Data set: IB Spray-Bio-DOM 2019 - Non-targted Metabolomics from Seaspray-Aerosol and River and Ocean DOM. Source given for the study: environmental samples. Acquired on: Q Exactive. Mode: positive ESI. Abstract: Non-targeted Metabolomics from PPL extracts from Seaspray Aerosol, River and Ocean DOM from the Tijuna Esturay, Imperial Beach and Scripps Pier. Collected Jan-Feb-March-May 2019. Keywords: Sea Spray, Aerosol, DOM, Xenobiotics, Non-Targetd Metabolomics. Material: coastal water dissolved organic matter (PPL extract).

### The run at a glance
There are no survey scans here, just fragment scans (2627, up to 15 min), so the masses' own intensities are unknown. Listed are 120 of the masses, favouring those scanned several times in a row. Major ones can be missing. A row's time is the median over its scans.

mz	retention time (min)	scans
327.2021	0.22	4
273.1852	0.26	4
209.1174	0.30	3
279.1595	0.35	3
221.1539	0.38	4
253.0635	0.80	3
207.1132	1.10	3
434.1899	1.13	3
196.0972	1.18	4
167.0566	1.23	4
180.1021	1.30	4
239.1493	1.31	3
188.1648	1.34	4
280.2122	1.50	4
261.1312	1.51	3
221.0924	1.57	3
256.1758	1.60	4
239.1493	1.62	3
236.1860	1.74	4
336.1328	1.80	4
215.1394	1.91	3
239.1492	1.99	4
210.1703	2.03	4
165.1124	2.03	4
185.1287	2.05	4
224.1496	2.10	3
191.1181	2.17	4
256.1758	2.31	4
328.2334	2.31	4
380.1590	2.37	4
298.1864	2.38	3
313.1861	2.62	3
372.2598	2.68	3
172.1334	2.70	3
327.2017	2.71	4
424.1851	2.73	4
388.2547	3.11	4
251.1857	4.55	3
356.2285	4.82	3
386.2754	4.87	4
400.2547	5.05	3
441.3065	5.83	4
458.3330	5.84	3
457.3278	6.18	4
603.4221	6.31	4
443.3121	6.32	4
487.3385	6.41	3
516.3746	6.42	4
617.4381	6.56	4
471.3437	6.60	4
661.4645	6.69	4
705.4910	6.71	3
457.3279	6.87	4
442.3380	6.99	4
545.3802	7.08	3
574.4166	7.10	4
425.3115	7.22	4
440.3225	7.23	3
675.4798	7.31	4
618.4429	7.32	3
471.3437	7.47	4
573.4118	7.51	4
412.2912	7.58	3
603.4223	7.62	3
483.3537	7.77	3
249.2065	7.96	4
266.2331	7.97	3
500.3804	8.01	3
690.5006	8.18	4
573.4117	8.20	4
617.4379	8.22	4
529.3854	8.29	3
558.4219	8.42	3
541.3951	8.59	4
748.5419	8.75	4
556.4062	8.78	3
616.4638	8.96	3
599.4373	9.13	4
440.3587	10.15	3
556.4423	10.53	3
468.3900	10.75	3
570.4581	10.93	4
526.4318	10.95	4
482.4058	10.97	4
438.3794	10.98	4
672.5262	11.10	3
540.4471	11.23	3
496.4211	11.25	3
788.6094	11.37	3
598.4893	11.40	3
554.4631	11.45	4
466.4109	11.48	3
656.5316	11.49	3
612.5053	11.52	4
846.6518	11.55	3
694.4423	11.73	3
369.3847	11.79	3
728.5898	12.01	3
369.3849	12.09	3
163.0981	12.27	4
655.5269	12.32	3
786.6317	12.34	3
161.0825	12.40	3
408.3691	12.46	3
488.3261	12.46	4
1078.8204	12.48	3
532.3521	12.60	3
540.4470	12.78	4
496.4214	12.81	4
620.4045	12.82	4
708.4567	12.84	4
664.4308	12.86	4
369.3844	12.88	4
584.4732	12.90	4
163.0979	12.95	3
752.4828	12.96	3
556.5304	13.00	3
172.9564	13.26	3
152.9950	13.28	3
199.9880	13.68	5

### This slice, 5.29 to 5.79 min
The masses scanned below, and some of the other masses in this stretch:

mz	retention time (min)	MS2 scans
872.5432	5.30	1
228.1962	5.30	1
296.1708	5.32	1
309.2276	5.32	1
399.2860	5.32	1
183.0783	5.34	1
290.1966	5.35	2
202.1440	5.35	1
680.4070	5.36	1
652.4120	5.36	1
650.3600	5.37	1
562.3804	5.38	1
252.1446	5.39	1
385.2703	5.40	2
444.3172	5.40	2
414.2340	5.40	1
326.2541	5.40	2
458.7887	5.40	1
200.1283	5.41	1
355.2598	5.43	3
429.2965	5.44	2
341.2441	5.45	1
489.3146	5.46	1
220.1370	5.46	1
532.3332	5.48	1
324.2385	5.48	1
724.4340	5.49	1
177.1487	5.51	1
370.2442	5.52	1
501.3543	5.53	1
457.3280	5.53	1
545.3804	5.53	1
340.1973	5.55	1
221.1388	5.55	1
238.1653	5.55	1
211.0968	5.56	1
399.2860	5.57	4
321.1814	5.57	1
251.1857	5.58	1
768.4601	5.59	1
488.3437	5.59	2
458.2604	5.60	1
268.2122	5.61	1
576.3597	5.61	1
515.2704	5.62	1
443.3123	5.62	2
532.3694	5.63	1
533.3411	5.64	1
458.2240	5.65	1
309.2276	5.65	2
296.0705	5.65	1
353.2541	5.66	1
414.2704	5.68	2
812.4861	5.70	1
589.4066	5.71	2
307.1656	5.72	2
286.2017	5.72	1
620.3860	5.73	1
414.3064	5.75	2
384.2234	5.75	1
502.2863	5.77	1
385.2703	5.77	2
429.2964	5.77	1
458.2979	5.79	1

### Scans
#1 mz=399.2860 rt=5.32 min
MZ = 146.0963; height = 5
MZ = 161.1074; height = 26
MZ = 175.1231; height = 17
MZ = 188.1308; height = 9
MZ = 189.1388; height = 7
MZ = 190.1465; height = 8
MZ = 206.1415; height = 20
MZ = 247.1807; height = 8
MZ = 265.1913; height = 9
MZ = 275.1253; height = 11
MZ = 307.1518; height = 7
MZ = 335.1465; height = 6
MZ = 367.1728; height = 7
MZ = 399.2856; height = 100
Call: Ranked ion formulas (unconfirmed): C21H39N2O5+, score 0.88. The first would be C21H38N2O5 as [M+H]+. Assuming C21H39N2O5+: assigned product ions: 265.1913 C15H25N2O2+, 189.1388 C12H17N2+, 175.1231 C11H15N2+, 161.1074 C10H13N2+, 146.0963 C10H12N+.

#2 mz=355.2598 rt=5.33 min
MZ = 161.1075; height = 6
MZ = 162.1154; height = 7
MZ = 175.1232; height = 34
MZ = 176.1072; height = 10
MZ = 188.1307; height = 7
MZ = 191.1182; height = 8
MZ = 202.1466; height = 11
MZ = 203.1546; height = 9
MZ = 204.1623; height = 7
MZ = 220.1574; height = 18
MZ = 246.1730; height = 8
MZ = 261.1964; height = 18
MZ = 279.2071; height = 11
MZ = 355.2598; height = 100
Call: [M+H]+ of C19H34N2O4; a weak lead is Cc1cccc(N(CC(C)O)CC(C)O)c1N(CC(C)O)CC(C)O or something close to it. Confidence 0.51. Class: Benzene and substituted derivatives.
Structure candidates for C19H34N2O4 [M+H]+, most likely first:
- Cc1cccc(N(CC(C)O)CC(C)O)c1N(CC(C)O)CC(C)O, p=0.33
- Cc1ccc(N(CC(C)O)CC(C)O)cc1N(CC(C)O)CC(C)O, p=0.05
- other, p=0.62
Fragment ions:
- 161.1075 C10H13N2+
- 162.1154 C10H14N2+•
- 175.1232 C11H15N2+
- 176.1072 C11H14NO+
- 188.1307 C12H16N2+•
- 191.1182 C11H15N2O+
- 204.1623 C13H20N2+•
- 220.1574 C13H20N2O+•
- 261.1964 C16H25N2O+
- 279.2071 C16H27N2O2+ loss of C3H8O2
- 355.2598 C19H35N2O4+ precursor

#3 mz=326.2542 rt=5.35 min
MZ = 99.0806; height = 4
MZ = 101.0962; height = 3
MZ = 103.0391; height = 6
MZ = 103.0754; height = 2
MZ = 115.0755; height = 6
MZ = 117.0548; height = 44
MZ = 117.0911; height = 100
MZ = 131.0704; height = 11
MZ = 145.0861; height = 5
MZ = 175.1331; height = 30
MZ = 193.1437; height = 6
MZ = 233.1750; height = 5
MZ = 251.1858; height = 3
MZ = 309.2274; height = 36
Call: [M+NH4]+ of C15H32O6; a weak lead is PPG (5), CC(O)COC(C)COC(C)COC(C)COC(C)CO or something close to it. Confidence 0.55. Class: Organooxygen compounds.
Structure candidates for C15H32O6 [M+NH4]+, most likely first:
- PPG (5), CC(O)COC(C)COC(C)COC(C)COC(C)CO, p=0.32
- OCCCOCCCOCCCOCCCOCCCO, p=0.22
- CC(O)COCC(C)OCC(C)OCC(C)OCC(C)O (in silico), p=0.06
- CC(O)COC(C)COCC(C)OCC(C)OCC(C)O, p=0.04
- CC(O)COCC(C)OC(C)COCC(C)OC(C)CO, p=0.03
- other, p=0.33
Fragment ions:
- 99.0806 C6H11O+
- 103.0391 C4H7O3+
- 115.0755 C6H11O2+
- 117.0548 C5H9O3+
- 117.0911 C6H13O2+
- 131.0704 C6H11O3+
- 145.0861 C7H13O3+
- 175.1331 C9H19O3+
- 193.1437 C9H21O4+ loss of C6H15NO2
- 233.1750 C12H25O4+
- 309.2274 C15H33O6+ loss of NH3

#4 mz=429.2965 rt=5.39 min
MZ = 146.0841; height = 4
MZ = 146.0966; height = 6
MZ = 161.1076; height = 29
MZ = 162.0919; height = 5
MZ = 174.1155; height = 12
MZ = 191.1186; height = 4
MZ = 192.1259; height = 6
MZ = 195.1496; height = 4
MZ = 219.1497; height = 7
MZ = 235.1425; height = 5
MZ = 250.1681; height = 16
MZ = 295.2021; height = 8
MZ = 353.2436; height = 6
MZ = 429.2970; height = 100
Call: Ranked ion formulas (unconfirmed): C22H41N2O6+, score 0.56. The first would be C22H40N2O6 as [M+H]+. Assuming C22H41N2O6+: peaks explained: 353.2436 C19H33N2O4+, 295.2021 C16H27N2O3+, 219.1497 C13H19N2O+, 195.1496 C11H19N2O+, 191.1186 C11H15N2O+, 162.0919 C10H12NO+, 161.1076 C10H13N2+, 146.0966 C10H12N+.

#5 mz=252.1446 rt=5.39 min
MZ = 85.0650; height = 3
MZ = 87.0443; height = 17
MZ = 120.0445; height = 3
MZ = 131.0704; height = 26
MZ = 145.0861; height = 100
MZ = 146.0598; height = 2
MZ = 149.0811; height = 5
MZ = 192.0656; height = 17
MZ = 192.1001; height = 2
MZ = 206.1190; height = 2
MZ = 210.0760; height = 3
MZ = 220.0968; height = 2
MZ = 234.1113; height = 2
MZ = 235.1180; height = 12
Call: C10H22NO6+; most likely C10H18O6 as [M+NH4]+. No structure assigned. Confidence 0.98.
Fragment ions:
- 87.0443 C4H7O2+ loss of C6H15NO4
- 131.0704 C6H11O3+ loss of C4H11NO3
- 145.0861 C7H13O3+ loss of C3H9NO3
- 149.0811 C6H13O4+ loss of C4H9NO2
- 235.1180 C10H19O6+ loss of NH3

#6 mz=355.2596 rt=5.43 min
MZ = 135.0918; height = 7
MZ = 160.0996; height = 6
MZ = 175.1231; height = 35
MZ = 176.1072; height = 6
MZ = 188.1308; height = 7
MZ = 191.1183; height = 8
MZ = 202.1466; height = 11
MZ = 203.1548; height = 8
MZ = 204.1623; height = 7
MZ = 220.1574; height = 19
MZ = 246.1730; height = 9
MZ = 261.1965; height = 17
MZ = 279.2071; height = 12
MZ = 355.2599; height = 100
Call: [M+H]+ of C19H34N2O4; a weak lead is Cc1cccc(N(CC(C)O)CC(C)O)c1N(CC(C)O)CC(C)O or something close to it. Confidence 0.51. Class: Benzene and substituted derivatives.
Structure candidates for C19H34N2O4 [M+H]+, most likely first:
- Cc1cccc(N(CC(C)O)CC(C)O)c1N(CC(C)O)CC(C)O, p=0.33
- Cc1ccc(N(CC(C)O)CC(C)O)cc1N(CC(C)O)CC(C)O, p=0.05
- other, p=0.62
Fragment ions:
- 135.0918 C8H11N2+
- 160.0996 C10H12N2+•
- 175.1231 C11H15N2+
- 176.1072 C11H14NO+
- 188.1308 C12H16N2+•
- 191.1183 C11H15N2O+
- 204.1623 C13H20N2+•
- 220.1574 C13H20N2O+•
- 261.1965 C16H25N2O+
- 279.2071 C16H27N2O2+ loss of C3H8O2
- 355.2599 C19H35N2O4+ precursor

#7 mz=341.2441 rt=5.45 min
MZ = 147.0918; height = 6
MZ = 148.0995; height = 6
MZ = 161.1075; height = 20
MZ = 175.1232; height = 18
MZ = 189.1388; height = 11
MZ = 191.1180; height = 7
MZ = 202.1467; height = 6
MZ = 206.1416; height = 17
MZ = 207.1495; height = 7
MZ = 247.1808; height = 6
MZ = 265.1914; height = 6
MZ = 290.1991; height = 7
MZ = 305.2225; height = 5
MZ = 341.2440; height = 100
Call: C18H33N2O4+; most likely C18H32N2O4 as [M+H]+. No structure assigned. Confidence 0.75.
Structure candidates for C18H32N2O4 [M+H]+, most likely first:
- CC(O)CN(CC(C)O)c1cccc(N(CC(C)O)CC(C)O)c1, p=0.29
- CC(O)CN(CC(C)O)c1ccc(N(CC(C)O)CC(C)O)cc1, p=0.05
- other, p=0.66
Fragment ions:
- 147.0918 C9H11N2+
- 148.0995 C9H12N2+•
- 161.1075 C10H13N2+
- 175.1232 C11H15N2+
- 206.1416 C12H18N2O+•
- 207.1495 C12H19N2O+ loss of C6H14O3
- 247.1808 C15H23N2O+
- 265.1914 C15H25N2O2+ loss of C3H8O2
- 290.1991 C17H26N2O2+•
- 305.2225 C18H29N2O2+ loss of 2 H2O
- 341.2440 C18H33N2O4+ precursor

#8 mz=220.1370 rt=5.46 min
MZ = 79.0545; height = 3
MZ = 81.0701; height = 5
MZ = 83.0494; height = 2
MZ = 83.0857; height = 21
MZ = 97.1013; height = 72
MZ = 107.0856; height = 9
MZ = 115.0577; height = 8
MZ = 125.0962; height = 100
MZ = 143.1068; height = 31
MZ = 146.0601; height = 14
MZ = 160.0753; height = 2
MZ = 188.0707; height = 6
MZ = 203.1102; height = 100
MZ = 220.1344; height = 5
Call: Ion formula C10H22NO2S+; adduct and structure open. Confidence 0.96. Class: Lactones.
Fragment ions:
- 81.0701 C6H9+
- 83.0857 C6H11+ loss of C4H11NO2S
- 97.1013 C7H13+ loss of C3H9NO2S
- 107.0856 C8H11+
- 115.0577 C6H11S+ loss of C4H11NO2
- 125.0962 C8H13O+
- 143.1068 C8H15O2+ loss of C2H7NS
- 203.1102 C10H19O2S+ loss of NH3
- 220.1344 C10H22NO2S+ precursor

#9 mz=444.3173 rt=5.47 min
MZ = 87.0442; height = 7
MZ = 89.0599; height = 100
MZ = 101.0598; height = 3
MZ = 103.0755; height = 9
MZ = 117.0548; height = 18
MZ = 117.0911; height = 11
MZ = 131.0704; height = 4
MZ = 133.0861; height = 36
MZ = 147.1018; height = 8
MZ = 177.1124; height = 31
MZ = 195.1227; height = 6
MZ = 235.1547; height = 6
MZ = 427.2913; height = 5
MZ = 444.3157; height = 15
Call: [M+NH4]+ of C20H42O9; a weak lead is OCCOCCOCCOCCCCOCCCCOCCOCCOCCO or something close to it. Confidence 0.51. Class: Organooxygen compounds.
Fragment ions:
- 87.0442 C4H7O2+
- 89.0599 C4H9O2+
- 103.0755 C5H11O2+
- 117.0548 C5H9O3+
- 117.0911 C6H13O2+
- 131.0704 C6H11O3+
- 147.1018 C7H15O3+
- 177.1124 C8H17O4+
- 195.1227 C8H19O5+
- 235.1547 C11H23O5+
- 427.2913 C20H43O9+ loss of NH3
- 444.3157 C20H46NO9+ precursor

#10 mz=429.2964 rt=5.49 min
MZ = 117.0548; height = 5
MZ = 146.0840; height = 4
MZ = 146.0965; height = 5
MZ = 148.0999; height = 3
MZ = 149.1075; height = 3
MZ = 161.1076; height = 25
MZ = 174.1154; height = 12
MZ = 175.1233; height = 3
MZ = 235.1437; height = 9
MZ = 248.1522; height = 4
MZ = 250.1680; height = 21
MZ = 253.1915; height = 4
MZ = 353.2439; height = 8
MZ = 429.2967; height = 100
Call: Ranked ion formulas (unconfirmed): C22H41N2O6+, score 0.25. Small ions: 161.1076 C10H13N2+, 149.1075 C9H13N2+, 146.0965 C10H12N+, 117.0548 C5H9O3+.

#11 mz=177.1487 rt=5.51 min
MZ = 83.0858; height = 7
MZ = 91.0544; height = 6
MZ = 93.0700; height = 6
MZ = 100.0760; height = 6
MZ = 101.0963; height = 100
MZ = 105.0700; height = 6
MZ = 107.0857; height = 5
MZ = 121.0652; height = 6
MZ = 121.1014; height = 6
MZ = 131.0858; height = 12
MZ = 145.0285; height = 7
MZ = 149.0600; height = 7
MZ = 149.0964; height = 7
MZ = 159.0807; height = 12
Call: C9H21O3+; most likely C9H20O3 as [M+H]+. No structure assigned. Confidence 0.90. Class: Organooxygen compounds.
Fragment ions:
- 83.0858 C6H11+
- 93.0700 C7H9+
- 101.0963 C6H13O+ loss of C3H8O2
- 107.0857 C8H11+

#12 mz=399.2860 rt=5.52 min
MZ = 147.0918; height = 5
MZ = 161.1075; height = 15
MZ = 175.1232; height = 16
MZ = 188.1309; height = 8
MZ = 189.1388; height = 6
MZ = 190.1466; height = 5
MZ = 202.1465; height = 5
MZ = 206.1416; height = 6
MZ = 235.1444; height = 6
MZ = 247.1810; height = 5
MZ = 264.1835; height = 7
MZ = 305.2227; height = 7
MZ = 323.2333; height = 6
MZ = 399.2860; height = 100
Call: Ranked ion formulas (unconfirmed): C21H39N2O5+, score 0.89. The first would be C21H38N2O5 as [M+H]+. Assuming C21H39N2O5+: peaks explained: 323.2333 C18H31N2O3+, 305.2227 C18H29N2O2+, 189.1388 C12H17N2+, 175.1232 C11H15N2+, 161.1075 C10H13N2+, 147.0918 C9H11N2+.

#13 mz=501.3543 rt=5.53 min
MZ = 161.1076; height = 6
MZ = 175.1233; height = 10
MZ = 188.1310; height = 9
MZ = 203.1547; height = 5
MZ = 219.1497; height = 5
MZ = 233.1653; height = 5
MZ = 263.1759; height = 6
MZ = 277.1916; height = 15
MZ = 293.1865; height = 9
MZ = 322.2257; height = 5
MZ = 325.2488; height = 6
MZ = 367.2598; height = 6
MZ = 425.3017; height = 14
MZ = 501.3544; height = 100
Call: Small ions: 161.1076 C10H13N2+.

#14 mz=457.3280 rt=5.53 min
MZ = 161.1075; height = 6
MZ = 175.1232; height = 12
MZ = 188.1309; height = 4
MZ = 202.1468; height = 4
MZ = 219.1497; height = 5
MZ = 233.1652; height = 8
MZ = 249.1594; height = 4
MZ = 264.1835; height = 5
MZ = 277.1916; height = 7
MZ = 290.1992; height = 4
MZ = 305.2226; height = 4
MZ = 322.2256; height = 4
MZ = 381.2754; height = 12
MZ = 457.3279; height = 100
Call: Tentative composition C24H45N2O6+. Confidence 0.51.
Fragment ions:
- 161.1075 C10H13N2+
- 175.1232 C11H15N2+
- 188.1309 C12H16N2+•
- 202.1468 C13H18N2+•
- 219.1497 C13H19N2O+
- 233.1652 C14H21N2O+
- 249.1594 C14H21N2O2+
- 264.1835 C15H24N2O2+•
- 322.2256 C18H30N2O3+•
- 381.2754 C21H37N2O4+ loss of C3H8O2
- 457.3279 C24H45N2O6+ precursor

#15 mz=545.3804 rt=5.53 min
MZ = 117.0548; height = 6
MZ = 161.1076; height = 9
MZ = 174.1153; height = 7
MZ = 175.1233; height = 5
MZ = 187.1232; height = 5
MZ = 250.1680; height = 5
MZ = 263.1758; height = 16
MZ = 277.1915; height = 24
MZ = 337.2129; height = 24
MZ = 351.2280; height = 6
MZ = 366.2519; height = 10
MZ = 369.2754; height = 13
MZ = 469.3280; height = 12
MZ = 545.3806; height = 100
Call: Small ions: 161.1076 C10H13N2+, 117.0548 C5H9O3+.

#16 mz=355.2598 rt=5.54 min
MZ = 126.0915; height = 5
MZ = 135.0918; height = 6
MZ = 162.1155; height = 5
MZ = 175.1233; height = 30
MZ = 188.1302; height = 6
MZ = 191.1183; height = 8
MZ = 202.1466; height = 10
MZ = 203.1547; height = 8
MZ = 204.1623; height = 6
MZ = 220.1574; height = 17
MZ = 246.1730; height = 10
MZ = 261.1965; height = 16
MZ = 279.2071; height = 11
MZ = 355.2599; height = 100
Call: [M+H]+ of C19H34N2O4; a weak lead is Cc1cccc(N(CC(C)O)CC(C)O)c1N(CC(C)O)CC(C)O or something close to it. Confidence 0.51. Class: Benzene and substituted derivatives.
Structure candidates for C19H34N2O4 [M+H]+, most likely first:
- Cc1cccc(N(CC(C)O)CC(C)O)c1N(CC(C)O)CC(C)O, p=0.33
- Cc1ccc(N(CC(C)O)CC(C)O)cc1N(CC(C)O)CC(C)O, p=0.05
- other, p=0.62
Fragment ions:
- 126.0915 C7H12NO+
- 135.0918 C8H11N2+
- 162.1155 C10H14N2+•
- 175.1233 C11H15N2+
- 188.1302 C12H16N2+•
- 191.1183 C11H15N2O+
- 204.1623 C13H20N2+•
- 220.1574 C13H20N2O+•
- 261.1965 C16H25N2O+
- 279.2071 C16H27N2O2+ loss of C3H8O2
- 355.2599 C19H35N2O4+ precursor

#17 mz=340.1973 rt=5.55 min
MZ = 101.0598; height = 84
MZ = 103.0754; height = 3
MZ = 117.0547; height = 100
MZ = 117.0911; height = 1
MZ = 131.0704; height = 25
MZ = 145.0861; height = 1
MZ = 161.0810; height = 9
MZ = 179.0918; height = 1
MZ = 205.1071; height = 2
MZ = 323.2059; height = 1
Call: C14H30NO8+; most likely C14H26O8 as [M+NH4]+. No structure assigned. Confidence 0.95.
Structure candidates for C14H26O8 [M+NH4]+, most likely first:
- COC(=O)COCCOCCOCCOCCOCC(C)=O (in silico), p=0.13
- COC(=O)CCOCCOCCOCCOCCC(=O)OC, p=0.03
- O=CCCOCCOCCOCCOCCOCCC(=O)O, p=0.03
- other, p=0.81
Fragment ions:
- 101.0598 C5H9O2+
- 117.0547 C5H9O3+
- 131.0704 C6H11O3+
- 161.0810 C7H13O4+ loss of C7H17NO4

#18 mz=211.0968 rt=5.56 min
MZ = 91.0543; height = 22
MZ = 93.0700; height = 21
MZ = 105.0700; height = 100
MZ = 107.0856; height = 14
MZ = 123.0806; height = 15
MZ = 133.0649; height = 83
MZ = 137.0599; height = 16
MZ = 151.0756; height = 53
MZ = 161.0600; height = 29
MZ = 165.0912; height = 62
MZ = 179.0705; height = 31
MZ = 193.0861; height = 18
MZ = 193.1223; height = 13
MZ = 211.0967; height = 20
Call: Ion formula C11H15O4+; adduct and structure open. Confidence 1.00.
Fragment ions:
- 91.0543 C7H7+ loss of C4H8O4
- 93.0700 C7H9+ loss of C4H6O4
- 105.0700 C8H9+ loss of C3H6O4
- 107.0856 C8H11+ loss of C3H4O4
- 123.0806 C8H11O+ loss of C3H4O3
- 133.0649 C9H9O+ loss of C2H6O3
- 137.0599 C8H9O2+ loss of C3H6O2
- 151.0756 C9H11O2+ loss of C2H4O2
- 161.0600 C10H9O2+
- 165.0912 C10H13O2+ loss of CH2O2
- 179.0705 C10H11O3+ loss of CH4O
- 193.0861 C11H13O3+ loss of H2O
- 211.0967 C11H15O4+ precursor

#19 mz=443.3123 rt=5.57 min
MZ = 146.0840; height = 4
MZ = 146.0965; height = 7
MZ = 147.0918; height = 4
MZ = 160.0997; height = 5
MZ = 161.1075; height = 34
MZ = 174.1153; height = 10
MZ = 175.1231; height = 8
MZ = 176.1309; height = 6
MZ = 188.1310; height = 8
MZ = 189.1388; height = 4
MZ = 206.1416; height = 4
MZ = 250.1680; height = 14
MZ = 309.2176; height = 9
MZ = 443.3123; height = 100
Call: Formula only (level 4): C23H42N2O6, [M+H]+.
Fragment ions:
- 146.0840 C9H10N2+•
- 146.0965 C10H12N+
- 147.0918 C9H11N2+
- 160.0997 C10H12N2+•
- 161.1075 C10H13N2+
- 174.1153 C11H14N2+•
- 175.1231 C11H15N2+
- 176.1309 C11H16N2+•
- 188.1310 C12H16N2+•
- 189.1388 C12H17N2+
- 206.1416 C12H18N2O+•
- 250.1680 C14H22N2O2+•
- 309.2176 C17H29N2O3+ loss of C6H14O3
- 443.3123 C23H43N2O6+ precursor

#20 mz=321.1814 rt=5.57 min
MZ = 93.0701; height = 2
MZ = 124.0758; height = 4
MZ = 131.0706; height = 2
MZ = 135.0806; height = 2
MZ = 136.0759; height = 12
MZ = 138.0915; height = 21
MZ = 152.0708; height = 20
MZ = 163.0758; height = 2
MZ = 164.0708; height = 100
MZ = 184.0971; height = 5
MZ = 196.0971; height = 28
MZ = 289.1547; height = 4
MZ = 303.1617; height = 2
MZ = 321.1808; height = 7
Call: Tentative composition C17H25N2O4+. This spectrum alone may not be enough to confirm it. Confidence 0.74.
Fragment ions:
- 136.0759 C8H10NO+ loss of C9H15NO3
- 138.0915 C8H12NO+ loss of C9H13NO3
- 152.0708 C8H10NO2+ loss of C9H15NO2
- 164.0708 C9H10NO2+ loss of C8H15NO2
- 184.0971 C9H14NO3+ loss of C8H11NO
- 196.0971 C10H14NO3+ loss of C7H11NO
- 321.1808 C17H25N2O4+ precursor

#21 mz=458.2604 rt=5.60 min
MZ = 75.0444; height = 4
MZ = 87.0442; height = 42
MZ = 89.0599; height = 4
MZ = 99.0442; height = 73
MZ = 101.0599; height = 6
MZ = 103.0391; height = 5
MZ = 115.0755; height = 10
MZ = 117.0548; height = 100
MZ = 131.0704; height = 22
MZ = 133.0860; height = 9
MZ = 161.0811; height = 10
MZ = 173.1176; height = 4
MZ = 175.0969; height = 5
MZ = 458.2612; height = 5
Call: C19H40NO11+; most likely C19H36O11 as [M+NH4]+. No structure assigned. Confidence 0.98. Class: Carboxylic acids and derivatives.
Structure candidates for C19H36O11 [M+NH4]+, most likely first:
- COC(=O)CCOCCOCCOCCOCCOCCOCCOCC(=O)OC, p=0.15
- COC(=O)CCOCCOCCOCCOCCOCCOCCOCCC(=O)O, p=0.07
- other, p=0.78
Fragment ions:
- 75.0444 C3H7O2+
- 87.0442 C4H7O2+
- 89.0599 C4H9O2+
- 99.0442 C5H7O2+
- 101.0599 C5H9O2+
- 103.0391 C4H7O3+
- 115.0755 C6H11O2+
- 117.0548 C5H9O3+
- 131.0704 C6H11O3+
- 161.0811 C7H13O4+
- 173.1176 C9H17O3+
- 175.0969 C8H15O4+
- 458.2612 C19H40NO11+ precursor

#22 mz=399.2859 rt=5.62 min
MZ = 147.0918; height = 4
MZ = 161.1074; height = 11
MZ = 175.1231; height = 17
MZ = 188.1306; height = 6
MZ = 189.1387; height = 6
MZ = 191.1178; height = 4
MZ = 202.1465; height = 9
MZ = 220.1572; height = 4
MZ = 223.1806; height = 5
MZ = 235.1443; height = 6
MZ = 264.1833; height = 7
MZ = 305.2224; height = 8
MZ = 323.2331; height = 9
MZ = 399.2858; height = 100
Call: Ranked ion formulas (unconfirmed): C21H39N2O5+, score 0.41. Small ions: 161.1074 C10H13N2+, 147.0918 C9H11N2+.

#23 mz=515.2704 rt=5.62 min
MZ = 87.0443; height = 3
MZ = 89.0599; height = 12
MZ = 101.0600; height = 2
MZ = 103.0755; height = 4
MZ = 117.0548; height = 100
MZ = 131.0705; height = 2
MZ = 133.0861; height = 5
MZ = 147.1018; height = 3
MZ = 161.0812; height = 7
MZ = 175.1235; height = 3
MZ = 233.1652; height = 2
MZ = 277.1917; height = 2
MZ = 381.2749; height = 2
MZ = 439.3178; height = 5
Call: C22H43O13+; most likely C22H42O13 as [M+H]+. No structure assigned. Confidence 0.88. Class: Carboxylic acids and derivatives.
Structure candidates for C22H42O13 [M+H]+, most likely first:
- COC(=O)COCCOCCOCCOCCOCCOCCOCCOCCOCC(=O)OC, p=0.35
- O=C(O)CCOCCOCCOCCOCCOCCOCCOCCOCCOCCC(=O)O, p=0.24
- other, p=0.41
Fragment ions:
- 89.0599 C4H9O2+
- 117.0548 C5H9O3+
- 161.0812 C7H13O4+

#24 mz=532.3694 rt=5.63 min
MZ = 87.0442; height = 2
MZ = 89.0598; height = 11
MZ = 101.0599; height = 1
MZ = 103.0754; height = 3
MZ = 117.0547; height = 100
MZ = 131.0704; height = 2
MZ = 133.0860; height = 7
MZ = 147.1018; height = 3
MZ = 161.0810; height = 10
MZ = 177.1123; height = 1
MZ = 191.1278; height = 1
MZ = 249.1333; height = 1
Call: C24H54NO11+; most likely C24H50O11 as [M+NH4]+. No structure assigned. Confidence 0.99. Class: Organooxygen compounds.
Structure candidates for C24H50O11 [M+NH4]+, most likely first:
- COCCOCCOCCOCCOCCOCCOCCOCCOCCOCCOC(C)C, p=0.19
- other, p=0.81
Fragment ions:
- 89.0598 C4H9O2+
- 117.0547 C5H9O3+
- 161.0810 C7H13O4+

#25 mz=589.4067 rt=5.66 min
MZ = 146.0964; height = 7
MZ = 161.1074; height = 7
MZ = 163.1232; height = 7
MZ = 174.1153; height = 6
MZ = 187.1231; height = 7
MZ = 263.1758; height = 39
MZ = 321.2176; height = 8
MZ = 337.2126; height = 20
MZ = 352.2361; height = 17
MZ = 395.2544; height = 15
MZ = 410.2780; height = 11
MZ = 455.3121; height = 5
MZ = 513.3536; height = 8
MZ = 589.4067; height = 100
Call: Small ions: 163.1232 C10H15N2+, 161.1074 C10H13N2+, 146.0964 C10H12N+.

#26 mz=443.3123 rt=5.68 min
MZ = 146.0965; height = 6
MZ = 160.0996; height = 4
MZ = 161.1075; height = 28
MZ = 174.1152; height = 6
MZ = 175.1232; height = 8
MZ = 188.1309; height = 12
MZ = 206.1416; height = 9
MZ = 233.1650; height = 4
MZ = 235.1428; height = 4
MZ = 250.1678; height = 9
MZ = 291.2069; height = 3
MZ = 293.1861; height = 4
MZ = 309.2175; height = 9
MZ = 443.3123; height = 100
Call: Ranked ion formulas (unconfirmed): C23H43N2O6+, score 0.87. The first would be C23H42N2O6 as [M+H]+. Assuming C23H43N2O6+: assigned ions: 309.2175 C17H29N2O3+, 233.1650 C14H21N2O+, 175.1232 C11H15N2+, 161.1075 C10H13N2+, 146.0965 C10H12N+.

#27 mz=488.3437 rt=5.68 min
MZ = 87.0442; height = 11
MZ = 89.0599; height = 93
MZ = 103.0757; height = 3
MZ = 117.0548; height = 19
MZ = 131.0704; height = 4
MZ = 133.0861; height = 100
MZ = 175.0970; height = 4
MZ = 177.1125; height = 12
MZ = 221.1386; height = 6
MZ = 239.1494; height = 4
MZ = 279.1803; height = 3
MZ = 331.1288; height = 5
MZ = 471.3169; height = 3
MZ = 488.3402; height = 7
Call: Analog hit: undecaethylene glycol | OCCOCCOCCOCCOCCOCCOCCOCCOCCOCCOCCO | [M+NH4]+ | delta -31.9898 | -O2. Ion C22H50NO10+, neutral C22H46O10. Reads as two oxygens fewer. The formula is firmer than the structure.
Fragment ions:
- 87.0442 C4H7O2+
- 89.0599 C4H9O2+
- 131.0704 C6H11O3+
- 175.0970 C8H15O4+
- 177.1125 C8H17O4+
- 221.1386 C10H21O5+
- 239.1494 C10H23O6+
- 471.3169 C22H47O10+ loss of NH3
- 488.3402 C22H50NO10+ precursor

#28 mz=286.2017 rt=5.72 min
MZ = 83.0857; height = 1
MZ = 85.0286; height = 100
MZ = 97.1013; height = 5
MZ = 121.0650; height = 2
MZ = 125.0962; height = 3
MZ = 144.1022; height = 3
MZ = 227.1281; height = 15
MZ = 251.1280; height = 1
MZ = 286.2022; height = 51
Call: Ion formula C15H28NO4+; adduct and structure open. Confidence 1.00. Class: Fatty Acyls.
Fragment ions:
- 85.0286 C4H5O2+
- 97.1013 C7H13+ loss of C8H15NO4
- 227.1281 C12H19O4+ loss of C3H9N
- 286.2022 C15H28NO4+ precursor

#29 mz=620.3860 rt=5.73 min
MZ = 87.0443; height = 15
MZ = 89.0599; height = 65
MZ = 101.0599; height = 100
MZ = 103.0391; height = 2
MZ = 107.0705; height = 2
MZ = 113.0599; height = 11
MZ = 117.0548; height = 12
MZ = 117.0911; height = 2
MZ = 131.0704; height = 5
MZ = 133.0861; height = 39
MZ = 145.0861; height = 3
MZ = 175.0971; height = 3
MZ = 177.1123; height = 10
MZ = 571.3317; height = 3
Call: [M+NH4]+ of C27H54O14; best candidate, uncertain: CCOC(=O)CCOCCOCCOCCOCCOCCOCCOCCOCCOCCOCCOCCO. Confidence 0.52.
Structure candidates for C27H54O14 [M+NH4]+, most likely first:
- CCOC(=O)CCOCCOCCOCCOCCOCCOCCOCCOCCOCCOCCOCCO, p=0.52
- CCC(=O)OCCOCCOCCOCCOCCOCCOCCOCCOCCOCCOCCOCCO (in silico), p=0.03
- other, p=0.45
Fragment ions:
- 87.0443 C4H7O2+
- 89.0599 C4H9O2+
- 101.0599 C5H9O2+
- 113.0599 C6H9O2+
- 117.0548 C5H9O3+
- 131.0704 C6H11O3+
- 177.1123 C8H17O4+

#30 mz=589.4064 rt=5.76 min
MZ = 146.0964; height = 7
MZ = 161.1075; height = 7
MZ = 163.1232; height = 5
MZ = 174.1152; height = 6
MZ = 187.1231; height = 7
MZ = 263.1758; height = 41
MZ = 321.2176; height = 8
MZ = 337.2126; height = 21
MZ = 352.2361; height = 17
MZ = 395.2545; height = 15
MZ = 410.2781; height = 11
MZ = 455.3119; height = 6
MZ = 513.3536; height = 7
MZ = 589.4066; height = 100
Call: Small ions: 163.1232 C10H15N2+, 161.1075 C10H13N2+, 146.0964 C10H12N+.

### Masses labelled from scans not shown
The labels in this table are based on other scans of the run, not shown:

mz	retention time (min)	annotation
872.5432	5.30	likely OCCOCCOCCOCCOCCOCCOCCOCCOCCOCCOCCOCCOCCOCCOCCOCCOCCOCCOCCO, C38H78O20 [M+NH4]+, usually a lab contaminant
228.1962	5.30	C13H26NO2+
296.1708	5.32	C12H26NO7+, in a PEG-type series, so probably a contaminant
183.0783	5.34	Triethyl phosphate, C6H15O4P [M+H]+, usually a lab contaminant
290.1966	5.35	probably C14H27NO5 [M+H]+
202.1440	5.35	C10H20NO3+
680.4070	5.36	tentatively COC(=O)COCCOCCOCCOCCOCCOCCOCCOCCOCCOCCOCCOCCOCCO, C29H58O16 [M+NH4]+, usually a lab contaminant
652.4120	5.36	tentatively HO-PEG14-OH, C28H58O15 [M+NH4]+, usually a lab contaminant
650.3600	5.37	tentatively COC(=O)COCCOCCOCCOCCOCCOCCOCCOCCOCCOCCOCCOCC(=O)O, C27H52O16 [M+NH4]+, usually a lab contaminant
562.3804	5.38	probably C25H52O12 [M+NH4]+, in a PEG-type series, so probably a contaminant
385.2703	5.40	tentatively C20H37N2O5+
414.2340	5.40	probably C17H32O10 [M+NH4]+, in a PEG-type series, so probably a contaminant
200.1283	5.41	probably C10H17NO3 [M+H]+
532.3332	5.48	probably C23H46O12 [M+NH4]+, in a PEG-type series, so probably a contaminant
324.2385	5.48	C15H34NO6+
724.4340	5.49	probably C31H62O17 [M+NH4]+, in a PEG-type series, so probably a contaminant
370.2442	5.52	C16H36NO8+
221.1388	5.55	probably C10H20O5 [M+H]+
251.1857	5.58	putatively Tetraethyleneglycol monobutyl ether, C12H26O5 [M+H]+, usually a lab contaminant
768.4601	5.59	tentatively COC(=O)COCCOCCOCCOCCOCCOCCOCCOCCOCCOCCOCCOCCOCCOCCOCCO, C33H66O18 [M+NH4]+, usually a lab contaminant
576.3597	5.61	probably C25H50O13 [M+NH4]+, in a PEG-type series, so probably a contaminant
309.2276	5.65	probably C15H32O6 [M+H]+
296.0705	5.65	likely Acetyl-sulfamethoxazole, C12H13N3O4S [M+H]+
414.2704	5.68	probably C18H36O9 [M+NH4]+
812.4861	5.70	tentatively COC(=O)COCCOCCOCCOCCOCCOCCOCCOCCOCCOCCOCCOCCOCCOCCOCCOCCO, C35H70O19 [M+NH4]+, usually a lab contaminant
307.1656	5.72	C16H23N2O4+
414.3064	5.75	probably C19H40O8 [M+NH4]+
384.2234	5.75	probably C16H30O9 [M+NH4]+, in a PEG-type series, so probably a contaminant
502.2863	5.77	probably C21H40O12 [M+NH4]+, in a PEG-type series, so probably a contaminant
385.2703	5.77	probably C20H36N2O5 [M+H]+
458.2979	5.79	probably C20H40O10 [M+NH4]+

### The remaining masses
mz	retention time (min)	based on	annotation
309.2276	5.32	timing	probably [M+H]+ of the molecule that gives 326.2541 (tentatively PPG (5) or an isomer), usually a lab contaminant
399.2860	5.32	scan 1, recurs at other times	unknown (perhaps background, or a peak's tail)
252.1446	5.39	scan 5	probably C10H18O6 [M+NH4]+, in a PEG-type series, so probably a contaminant
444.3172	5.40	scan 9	tentatively OCCOCCOCCOCCCCOCCCCOCCOCCOCCO or an isomer, C20H42O9 [M+NH4]+, usually a lab contaminant
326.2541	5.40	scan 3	tentatively PPG (5) or an isomer, C15H32O6 [M+NH4]+, usually a lab contaminant
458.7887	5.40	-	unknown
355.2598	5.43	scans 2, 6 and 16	tentatively Cc1cccc(N(CC(C)O)CC(C)O)c1N(CC(C)O)CC(C)O or an isomer, C19H34N2O4 [M+H]+
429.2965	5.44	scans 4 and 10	unknown
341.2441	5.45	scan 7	probably C18H32N2O4 [M+H]+
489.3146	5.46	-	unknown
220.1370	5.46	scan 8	C10H22NO2S+
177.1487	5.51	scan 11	probably C9H20O3 [M+H]+
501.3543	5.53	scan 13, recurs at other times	unknown (perhaps background, or a peak's tail)
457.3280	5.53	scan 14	tentatively C24H45N2O6+
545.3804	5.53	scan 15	unknown
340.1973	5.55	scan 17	probably C14H26O8 [M+NH4]+, in a PEG-type series, so probably a contaminant
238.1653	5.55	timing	probably [M+NH4]+ of the molecule that gives 221.1388 (C10H20O5)
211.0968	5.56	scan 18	C11H15O4+
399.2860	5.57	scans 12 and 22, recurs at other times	unknown (perhaps background, or a peak's tail)
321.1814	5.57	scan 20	tentatively C17H25N2O4+
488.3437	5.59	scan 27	probably C22H46O10 [M+NH4]+, in a PEG-type series, so probably a contaminant
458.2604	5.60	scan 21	probably C19H36O11 [M+NH4]+, in a PEG-type series, so probably a contaminant
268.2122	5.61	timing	probably [M+NH4]+ of the molecule that gives 251.1857 (putatively Tetraethyleneglycol monobutyl ether), usually a lab contaminant
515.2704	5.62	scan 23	probably C22H42O13 [M+H]+
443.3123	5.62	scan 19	probably C23H42N2O6 [M+H]+
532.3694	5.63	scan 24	probably C24H50O11 [M+NH4]+, in a PEG-type series, so probably a contaminant
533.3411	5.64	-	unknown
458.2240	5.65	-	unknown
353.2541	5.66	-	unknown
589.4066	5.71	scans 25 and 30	unknown
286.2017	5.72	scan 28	C15H28NO4+
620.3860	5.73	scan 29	tentatively CCOC(=O)CCOCCOCCOCCOCCOCCOCCOCCOCCOCCOCCOCCO, C27H54O14 [M+NH4]+, usually a lab contaminant
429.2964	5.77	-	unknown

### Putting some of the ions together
- At 5.40 min, 2 masses probably come from one molecule, tentatively PPG (5) or an isomer (C15H32O6), usually a lab contaminant: 326.2541 [M+NH4]+ and 309.2276 [M+H]+.
- At 5.55 min, 2 masses probably come from one molecule, C10H20O5: 221.1388 [M+H]+ and 238.1653 [M+NH4]+.
- At 5.58 min, 2 masses probably come from one molecule, putatively Tetraethyleneglycol monobutyl ether (C12H26O5), usually a lab contaminant: 251.1857 [M+H]+ and 268.2122 [M+NH4]+.